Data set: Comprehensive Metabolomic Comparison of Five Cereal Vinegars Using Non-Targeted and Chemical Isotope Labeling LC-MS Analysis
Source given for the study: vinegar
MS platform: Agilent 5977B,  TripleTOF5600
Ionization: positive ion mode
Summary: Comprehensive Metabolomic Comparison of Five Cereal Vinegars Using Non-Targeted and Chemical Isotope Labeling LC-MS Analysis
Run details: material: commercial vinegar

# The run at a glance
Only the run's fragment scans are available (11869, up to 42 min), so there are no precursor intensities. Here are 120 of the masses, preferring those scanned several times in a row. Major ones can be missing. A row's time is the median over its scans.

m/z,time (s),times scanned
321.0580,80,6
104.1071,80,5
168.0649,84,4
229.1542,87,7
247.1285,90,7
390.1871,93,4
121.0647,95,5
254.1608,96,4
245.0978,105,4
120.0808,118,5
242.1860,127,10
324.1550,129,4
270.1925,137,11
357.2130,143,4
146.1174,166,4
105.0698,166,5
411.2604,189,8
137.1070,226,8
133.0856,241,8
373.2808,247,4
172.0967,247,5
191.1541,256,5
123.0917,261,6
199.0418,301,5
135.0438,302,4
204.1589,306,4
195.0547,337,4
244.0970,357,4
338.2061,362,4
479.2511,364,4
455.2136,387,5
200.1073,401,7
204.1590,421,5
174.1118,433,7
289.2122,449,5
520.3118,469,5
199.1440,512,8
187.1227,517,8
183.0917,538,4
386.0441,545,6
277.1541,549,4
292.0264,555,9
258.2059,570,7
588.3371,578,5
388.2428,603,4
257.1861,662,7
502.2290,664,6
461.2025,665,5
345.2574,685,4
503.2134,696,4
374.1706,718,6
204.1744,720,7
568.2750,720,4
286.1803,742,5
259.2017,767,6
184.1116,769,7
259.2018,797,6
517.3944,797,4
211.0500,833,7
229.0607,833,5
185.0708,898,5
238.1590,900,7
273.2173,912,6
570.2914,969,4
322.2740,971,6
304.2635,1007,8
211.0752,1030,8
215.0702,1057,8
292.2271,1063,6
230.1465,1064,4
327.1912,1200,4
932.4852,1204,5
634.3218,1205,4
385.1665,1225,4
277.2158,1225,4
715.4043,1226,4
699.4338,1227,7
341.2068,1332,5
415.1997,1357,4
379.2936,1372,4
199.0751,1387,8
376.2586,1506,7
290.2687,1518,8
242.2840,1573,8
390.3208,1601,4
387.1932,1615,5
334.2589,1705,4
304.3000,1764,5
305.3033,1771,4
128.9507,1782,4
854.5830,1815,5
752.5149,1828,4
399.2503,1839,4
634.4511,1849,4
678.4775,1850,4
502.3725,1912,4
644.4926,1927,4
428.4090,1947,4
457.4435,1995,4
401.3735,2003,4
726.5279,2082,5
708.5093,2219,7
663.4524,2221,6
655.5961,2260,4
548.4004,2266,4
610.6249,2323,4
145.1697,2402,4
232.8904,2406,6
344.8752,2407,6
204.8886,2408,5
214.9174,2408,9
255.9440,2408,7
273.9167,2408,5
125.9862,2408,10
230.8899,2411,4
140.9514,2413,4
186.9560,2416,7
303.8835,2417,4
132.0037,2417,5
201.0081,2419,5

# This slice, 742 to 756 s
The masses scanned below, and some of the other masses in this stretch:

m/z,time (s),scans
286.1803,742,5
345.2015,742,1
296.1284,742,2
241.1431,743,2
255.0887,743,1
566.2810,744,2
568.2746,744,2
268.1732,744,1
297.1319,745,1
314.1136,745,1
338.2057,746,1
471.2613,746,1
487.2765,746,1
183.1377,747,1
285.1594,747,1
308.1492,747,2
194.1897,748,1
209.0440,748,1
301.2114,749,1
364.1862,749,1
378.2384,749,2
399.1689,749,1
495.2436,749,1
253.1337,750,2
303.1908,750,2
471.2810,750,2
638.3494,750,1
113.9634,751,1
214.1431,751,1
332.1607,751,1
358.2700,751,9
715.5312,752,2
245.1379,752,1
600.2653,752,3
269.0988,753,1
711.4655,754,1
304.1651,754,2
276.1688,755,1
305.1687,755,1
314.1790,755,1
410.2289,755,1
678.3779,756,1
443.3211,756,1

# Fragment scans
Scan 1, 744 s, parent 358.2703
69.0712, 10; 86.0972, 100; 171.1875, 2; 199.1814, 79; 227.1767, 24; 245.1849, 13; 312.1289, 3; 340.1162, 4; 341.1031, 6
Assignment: Ion C18H36N3O4+, likely [M+H]+ of C18H35N3O4; structure open. Estimated probability 0.97.
Candidates for C18H35N3O4 [M+H]+, with the chance of each:
Leu-leu-leu, CC(C)CC(N)C(=O)NC(CC(C)C)C(=O)NC(CC(C)C)C(=O)O 15%
Ile-Ile-Ile, CCC(C)C(N)C(=O)NC(C(=O)NC(C(=O)O)C(C)CC)C(C)CC 4%
other 81%
Peak assignments:
245.1849: C12H25N2O3+ (loss of C6H11NO)
227.1767: C12H23N2O2+ (loss of C6H13NO2)
199.1814: C11H23N2O+ (loss of C7H13NO3)
86.0972: C5H12N+
69.0712: C5H9+

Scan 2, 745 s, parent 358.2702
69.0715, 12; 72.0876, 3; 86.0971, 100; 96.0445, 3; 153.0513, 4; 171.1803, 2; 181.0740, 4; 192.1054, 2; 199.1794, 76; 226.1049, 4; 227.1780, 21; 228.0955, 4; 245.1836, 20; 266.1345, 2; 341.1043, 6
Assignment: Ion C18H36N3O4+, likely [M+H]+ of C18H35N3O4; structure open. Estimated probability 0.96.
Candidates for C18H35N3O4 [M+H]+, with the chance of each:
Leu-leu-leu, CC(C)CC(N)C(=O)NC(CC(C)C)C(=O)NC(CC(C)C)C(=O)O 15%
Ile-Ile-Ile, CCC(C)C(N)C(=O)NC(C(=O)NC(C(=O)O)C(C)CC)C(C)CC 4%
other 81%
Peak assignments:
227.1780: C17H23+
199.1794: C11H23N2O+ (loss of C7H13NO3)
86.0971: C5H12N+

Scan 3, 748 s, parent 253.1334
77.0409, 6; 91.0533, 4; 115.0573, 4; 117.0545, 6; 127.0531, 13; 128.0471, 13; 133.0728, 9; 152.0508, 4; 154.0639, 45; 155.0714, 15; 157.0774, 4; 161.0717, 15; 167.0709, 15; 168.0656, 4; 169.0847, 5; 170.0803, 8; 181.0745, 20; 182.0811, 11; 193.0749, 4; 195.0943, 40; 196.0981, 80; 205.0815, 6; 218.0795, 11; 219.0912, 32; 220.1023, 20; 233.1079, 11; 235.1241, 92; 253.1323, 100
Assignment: Best ion formula, uncertain: C16H17N2O+. This scan alone may not settle the call. Estimated probability 0.67.
Peak assignments:
253.1323: C16H17N2O+ precursor
235.1241: C16H15N2+ (loss of H2O)
219.0912: C15H11N2+
193.0749: C13H9N2+ (loss of C3H8O)
161.0717: C9H9N2O+ (loss of C7H8)
152.0508: C11H6N+ (loss of C5H11NO)
127.0531: C10H7+ (loss of C6H10N2O)

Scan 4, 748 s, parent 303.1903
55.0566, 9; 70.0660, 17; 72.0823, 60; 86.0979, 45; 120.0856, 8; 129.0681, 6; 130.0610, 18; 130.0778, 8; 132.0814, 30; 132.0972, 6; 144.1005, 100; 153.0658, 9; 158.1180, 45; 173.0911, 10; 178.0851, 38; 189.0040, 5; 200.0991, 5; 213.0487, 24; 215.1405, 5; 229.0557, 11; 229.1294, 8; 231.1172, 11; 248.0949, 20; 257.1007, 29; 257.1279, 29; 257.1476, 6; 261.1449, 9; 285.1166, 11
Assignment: Best ion formula, uncertain: C14H27N2O5+. This scan alone may not settle the call.

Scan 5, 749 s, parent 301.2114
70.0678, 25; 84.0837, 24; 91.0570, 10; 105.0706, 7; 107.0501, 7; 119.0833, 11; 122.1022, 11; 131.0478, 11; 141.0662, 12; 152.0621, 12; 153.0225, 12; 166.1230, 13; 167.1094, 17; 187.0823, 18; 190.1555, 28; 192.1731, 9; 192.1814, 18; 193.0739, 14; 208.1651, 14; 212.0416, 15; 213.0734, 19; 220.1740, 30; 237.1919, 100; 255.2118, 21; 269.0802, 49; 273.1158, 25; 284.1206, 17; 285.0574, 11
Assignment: Unknown.

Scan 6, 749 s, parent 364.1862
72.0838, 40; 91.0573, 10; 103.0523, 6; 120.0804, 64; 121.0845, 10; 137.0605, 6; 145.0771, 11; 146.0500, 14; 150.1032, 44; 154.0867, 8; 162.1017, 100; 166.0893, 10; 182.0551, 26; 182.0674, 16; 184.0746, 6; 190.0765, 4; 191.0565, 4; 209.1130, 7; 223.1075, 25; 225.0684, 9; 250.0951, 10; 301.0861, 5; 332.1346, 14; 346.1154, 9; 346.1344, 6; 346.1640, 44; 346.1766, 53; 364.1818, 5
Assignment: Precursor loses H2O to 346.1766. Formula candidates: C18H26N3O5+, score 0.54. Top candidate: [M+H]+ of C18H25N3O5. If C18H26N3O5+: peaks explained: 346.1766 C18H24N3O4+, 223.1075 C11H15N2O3+, 209.1130 C7H17N2O5+, 182.0551 C7H8N3O3+, 162.1017 C9H12N3+, 154.0867 C8H12NO2+, 150.1032 C8H12N3+, 145.0771 C9H9N2+, 137.0605 C8H9O2+, 120.0804 C8H10N+.

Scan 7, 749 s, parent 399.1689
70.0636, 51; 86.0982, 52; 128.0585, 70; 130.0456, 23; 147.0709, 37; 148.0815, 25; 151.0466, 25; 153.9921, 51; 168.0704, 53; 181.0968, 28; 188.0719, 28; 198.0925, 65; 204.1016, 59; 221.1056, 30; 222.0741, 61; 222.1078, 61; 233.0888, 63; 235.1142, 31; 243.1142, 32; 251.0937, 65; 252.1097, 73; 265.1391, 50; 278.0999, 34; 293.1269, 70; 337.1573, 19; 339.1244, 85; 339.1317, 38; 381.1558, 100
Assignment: Not annotated.

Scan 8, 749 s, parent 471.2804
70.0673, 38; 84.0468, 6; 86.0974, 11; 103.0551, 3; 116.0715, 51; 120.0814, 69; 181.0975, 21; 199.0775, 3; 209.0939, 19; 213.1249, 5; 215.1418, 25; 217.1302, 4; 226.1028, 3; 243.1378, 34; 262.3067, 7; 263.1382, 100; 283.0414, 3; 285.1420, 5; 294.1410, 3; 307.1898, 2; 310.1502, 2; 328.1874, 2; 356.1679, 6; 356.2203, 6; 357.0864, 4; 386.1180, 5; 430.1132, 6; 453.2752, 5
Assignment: Ion C22H39N4O7+, likely [M+H]+ of C22H38N4O7; structure open. Estimated probability 0.84.
Peak assignments:
356.2203: C17H30N3O5+ (loss of C5H9NO2)
356.1679: C17H26NO7+ (loss of C5H13N3)
285.1420: C8H21N4O7+ (loss of C14H18)
263.1382: C14H19N2O3+
243.1378: C16H19O2+
217.1302: C8H17N4O3+
213.1249: C10H17N2O3+
209.0939: C10H13N2O3+
181.0975: C9H13N2O2+
120.0814: C8H10N+
116.0715: C5H10NO2+
86.0974: C5H12N+

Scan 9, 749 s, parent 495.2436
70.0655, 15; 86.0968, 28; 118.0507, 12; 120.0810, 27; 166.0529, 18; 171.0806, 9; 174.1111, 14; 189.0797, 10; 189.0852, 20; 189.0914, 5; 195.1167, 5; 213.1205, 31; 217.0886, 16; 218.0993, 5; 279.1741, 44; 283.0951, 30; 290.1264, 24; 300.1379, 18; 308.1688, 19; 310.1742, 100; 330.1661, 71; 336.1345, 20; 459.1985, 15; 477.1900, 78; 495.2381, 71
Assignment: Low-mass fragments fit 120.0810 C8H10N+, 118.0507 C4H8NO3+, 86.0968 C5H12N+, 70.0655 C4H8N+. Possible markers: 120.0810 (phenylalanine immonium), 86.0968 (leucine or isoleucine immonium).

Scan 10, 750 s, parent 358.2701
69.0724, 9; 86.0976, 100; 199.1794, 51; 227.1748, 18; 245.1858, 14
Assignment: Ion C18H36N3O4+, likely [M+H]+ of C18H35N3O4; structure open. Estimated probability 0.98.
Candidates for C18H35N3O4 [M+H]+, with the chance of each:
Leu-leu-leu, CC(C)CC(N)C(=O)NC(CC(C)C)C(=O)NC(CC(C)C)C(=O)O 15%
Ile-Ile-Ile, CCC(C)C(N)C(=O)NC(C(=O)NC(C(=O)O)C(C)CC)C(C)CC 4%
other 81%
Peak assignments:
245.1858: C12H25N2O3+ (loss of C6H11NO)
227.1748: C12H23N2O2+ (loss of C6H13NO2)
199.1794: C11H23N2O+ (loss of C7H13NO3)
86.0976: C5H12N+

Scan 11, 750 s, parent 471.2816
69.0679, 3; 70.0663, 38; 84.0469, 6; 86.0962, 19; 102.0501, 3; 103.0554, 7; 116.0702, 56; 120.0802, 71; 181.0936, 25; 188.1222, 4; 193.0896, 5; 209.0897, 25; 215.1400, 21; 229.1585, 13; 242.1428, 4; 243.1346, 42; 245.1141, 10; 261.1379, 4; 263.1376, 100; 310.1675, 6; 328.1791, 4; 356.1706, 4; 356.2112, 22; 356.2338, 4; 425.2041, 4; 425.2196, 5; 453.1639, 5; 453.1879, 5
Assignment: Ion C22H39N4O7+, likely [M+H]+ of C22H38N4O7; structure open. Estimated probability 0.84.
Peak assignments:
263.1376: C14H19N2O3+
245.1141: C10H17N2O5+
243.1346: C11H19N2O4+
229.1585: C16H21O+
215.1400: C10H19N2O3+
181.0936: C4H13N4O4+
120.0802: C8H10N+
116.0702: C5H10NO2+
103.0554: C8H7+
86.0962: C5H12N+
70.0663: C4H8N+

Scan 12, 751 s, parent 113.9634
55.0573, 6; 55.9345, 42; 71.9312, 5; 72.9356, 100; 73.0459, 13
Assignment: Reads as inorganic or metal-containing ion. Estimated probability 0.80.

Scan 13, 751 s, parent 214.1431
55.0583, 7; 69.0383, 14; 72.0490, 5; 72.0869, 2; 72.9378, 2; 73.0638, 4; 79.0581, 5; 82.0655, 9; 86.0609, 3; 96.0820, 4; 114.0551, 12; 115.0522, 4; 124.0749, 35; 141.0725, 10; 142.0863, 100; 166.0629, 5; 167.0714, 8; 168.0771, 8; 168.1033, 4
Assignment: Best ion formula, uncertain: C11H20NO3+. Estimated probability 0.78.
Peak assignments:
142.0863: C7H12NO2+ (loss of C4H8O)
124.0749: C7H10NO+ (loss of C4H10O2)
114.0551: C5H8NO2+ (loss of C6H12O)
96.0820: C6H10N+ (loss of C5H10O3)
82.0655: C5H8N+ (loss of C6H12O3)

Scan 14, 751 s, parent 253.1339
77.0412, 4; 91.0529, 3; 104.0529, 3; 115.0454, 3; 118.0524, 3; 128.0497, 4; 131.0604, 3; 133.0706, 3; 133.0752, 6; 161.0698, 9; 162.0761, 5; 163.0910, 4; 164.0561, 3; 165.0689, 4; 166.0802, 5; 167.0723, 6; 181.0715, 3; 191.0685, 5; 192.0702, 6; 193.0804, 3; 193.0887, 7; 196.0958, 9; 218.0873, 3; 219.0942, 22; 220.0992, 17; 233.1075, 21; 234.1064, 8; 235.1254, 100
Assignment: Best ion formula, uncertain: C16H17N2O+. This scan alone may not settle the call.

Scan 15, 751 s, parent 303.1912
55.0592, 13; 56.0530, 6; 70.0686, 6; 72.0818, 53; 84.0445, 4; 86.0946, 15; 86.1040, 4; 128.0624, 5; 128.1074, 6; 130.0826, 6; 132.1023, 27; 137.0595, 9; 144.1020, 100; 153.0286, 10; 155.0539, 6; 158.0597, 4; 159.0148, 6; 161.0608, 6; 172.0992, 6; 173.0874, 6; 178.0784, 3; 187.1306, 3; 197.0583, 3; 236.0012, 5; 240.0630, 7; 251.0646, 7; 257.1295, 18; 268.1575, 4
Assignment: Ion C14H27N2O5+, likely [M+H]+ of C14H26N2O5; structure open. Estimated probability 0.78. Class: Carboxylic acids and derivatives.
Peak assignments:
161.0608: C10H9O2+
158.0597: C10H8NO+
153.0286: C6H5N2O3+
144.1020: C7H14NO2+ (loss of C7H13NO3)
137.0595: C8H9O2+
132.1023: C6H14NO2+ (loss of C8H13NO3)
128.1074: C7H14NO+ (loss of C7H13NO4)
84.0445: C4H6NO+
72.0818: C4H10N+

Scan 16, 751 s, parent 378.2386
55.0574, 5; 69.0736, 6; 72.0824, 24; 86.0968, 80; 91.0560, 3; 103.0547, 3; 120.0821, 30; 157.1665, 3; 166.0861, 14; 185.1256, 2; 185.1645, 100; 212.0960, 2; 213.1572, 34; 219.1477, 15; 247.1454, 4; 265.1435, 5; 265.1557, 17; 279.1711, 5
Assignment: Tentatively Ile-Val-Phe, CCC(C)C(N)C(=O)NC(C(=O)NC(Cc1ccccc1)C(=O)O)C(C)C or a related isomer (C20H31N3O4, [M+H]+). Estimated probability 0.53. Class: Polypeptides.
Candidates for C20H31N3O4 [M+H]+, with the chance of each:
Ile-Val-Phe, CCC(C)C(N)C(=O)NC(C(=O)NC(Cc1ccccc1)C(=O)O)C(C)C 44%
Leu-Val-Phe, CC(C)CC(N)C(=O)NC(C(=O)NC(Cc1ccccc1)C(=O)O)C(C)C 4%
Val-Ile-Phe, CCC(C)C(NC(=O)C(N)C(C)C)C(=O)NC(Cc1ccccc1)C(=O)O 3%
other 49%
Peak assignments:
279.1711: C15H23N2O3+ (loss of C5H9NO)
265.1557: C14H21N2O3+ (loss of C6H11NO)
265.1435: C15H21O4+ (loss of C5H11N3)
247.1454: C14H19N2O2+ (loss of C6H13NO2)
219.1477: C13H19N2O+ (loss of C7H13NO3)
185.1645: C10H21N2O+ (loss of C10H11NO3)
166.0861: C9H12NO2+
120.0821: C8H10N+
86.0968: C5H12N+

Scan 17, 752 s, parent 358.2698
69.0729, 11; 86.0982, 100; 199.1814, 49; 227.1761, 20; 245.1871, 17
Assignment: Composition C18H36N3O4+; not identified further. Some main peaks are unassigned, so the spectrum may be mixed.

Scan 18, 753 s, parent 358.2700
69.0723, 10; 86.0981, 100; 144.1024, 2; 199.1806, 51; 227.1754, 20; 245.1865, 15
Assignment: Composition C18H36N3O4+; not identified further. Some main peaks are unassigned, so the spectrum may be mixed.

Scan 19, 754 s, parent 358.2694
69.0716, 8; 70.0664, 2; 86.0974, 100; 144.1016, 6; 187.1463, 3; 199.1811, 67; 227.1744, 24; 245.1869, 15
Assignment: Ion C18H36N3O4+, likely [M+H]+ of C18H35N3O4; structure open. Estimated probability 0.98.
Candidates for C18H35N3O4 [M+H]+, with the chance of each:
Leu-leu-leu, CC(C)CC(N)C(=O)NC(CC(C)C)C(=O)NC(CC(C)C)C(=O)O 15%
Ile-Ile-Ile, CCC(C)C(N)C(=O)NC(C(=O)NC(C(=O)O)C(C)CC)C(C)CC 4%
other 81%
Peak assignments:
245.1869: C12H25N2O3+ (loss of C6H11NO)
227.1744: C12H23N2O2+ (loss of C6H13NO2)
199.1811: C11H23N2O+ (loss of C7H13NO3)
144.1016: C7H14NO2+
86.0974: C5H12N+

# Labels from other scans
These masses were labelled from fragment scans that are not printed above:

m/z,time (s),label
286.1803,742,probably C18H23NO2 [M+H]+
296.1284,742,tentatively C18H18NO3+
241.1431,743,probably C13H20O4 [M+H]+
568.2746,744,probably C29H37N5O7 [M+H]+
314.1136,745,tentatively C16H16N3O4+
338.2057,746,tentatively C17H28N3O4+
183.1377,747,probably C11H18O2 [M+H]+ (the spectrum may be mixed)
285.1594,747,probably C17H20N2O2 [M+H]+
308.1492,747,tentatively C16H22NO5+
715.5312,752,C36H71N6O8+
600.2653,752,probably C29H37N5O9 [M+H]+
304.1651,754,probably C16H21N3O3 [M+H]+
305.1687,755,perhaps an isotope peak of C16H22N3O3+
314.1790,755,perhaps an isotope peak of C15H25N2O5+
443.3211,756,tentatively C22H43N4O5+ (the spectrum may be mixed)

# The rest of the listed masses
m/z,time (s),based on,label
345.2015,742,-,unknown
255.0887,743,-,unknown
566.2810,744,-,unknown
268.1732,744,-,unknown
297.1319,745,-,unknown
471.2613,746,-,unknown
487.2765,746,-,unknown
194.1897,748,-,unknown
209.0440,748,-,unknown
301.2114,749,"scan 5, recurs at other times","unknown (perhaps background, or a peak's tail)"
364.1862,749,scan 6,unknown
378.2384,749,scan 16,"tentatively Ile-Val-Phe or an isomer, C20H31N3O4 [M+H]+"
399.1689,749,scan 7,unknown
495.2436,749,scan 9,unknown
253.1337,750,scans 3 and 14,tentatively C16H17N2O+
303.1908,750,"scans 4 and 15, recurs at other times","probably C14H26N2O5 [M+H]+ (perhaps background, or a peak's tail)"
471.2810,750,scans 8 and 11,probably C22H38N4O7 [M+H]+
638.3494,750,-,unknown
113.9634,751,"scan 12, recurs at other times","probably an inorganic or metal-containing ion (perhaps background, or a peak's tail)"
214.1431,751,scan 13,tentatively C11H20NO3+
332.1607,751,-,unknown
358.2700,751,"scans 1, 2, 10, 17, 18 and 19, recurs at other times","probably C18H35N3O4 [M+H]+ (perhaps background, or a peak's tail)"
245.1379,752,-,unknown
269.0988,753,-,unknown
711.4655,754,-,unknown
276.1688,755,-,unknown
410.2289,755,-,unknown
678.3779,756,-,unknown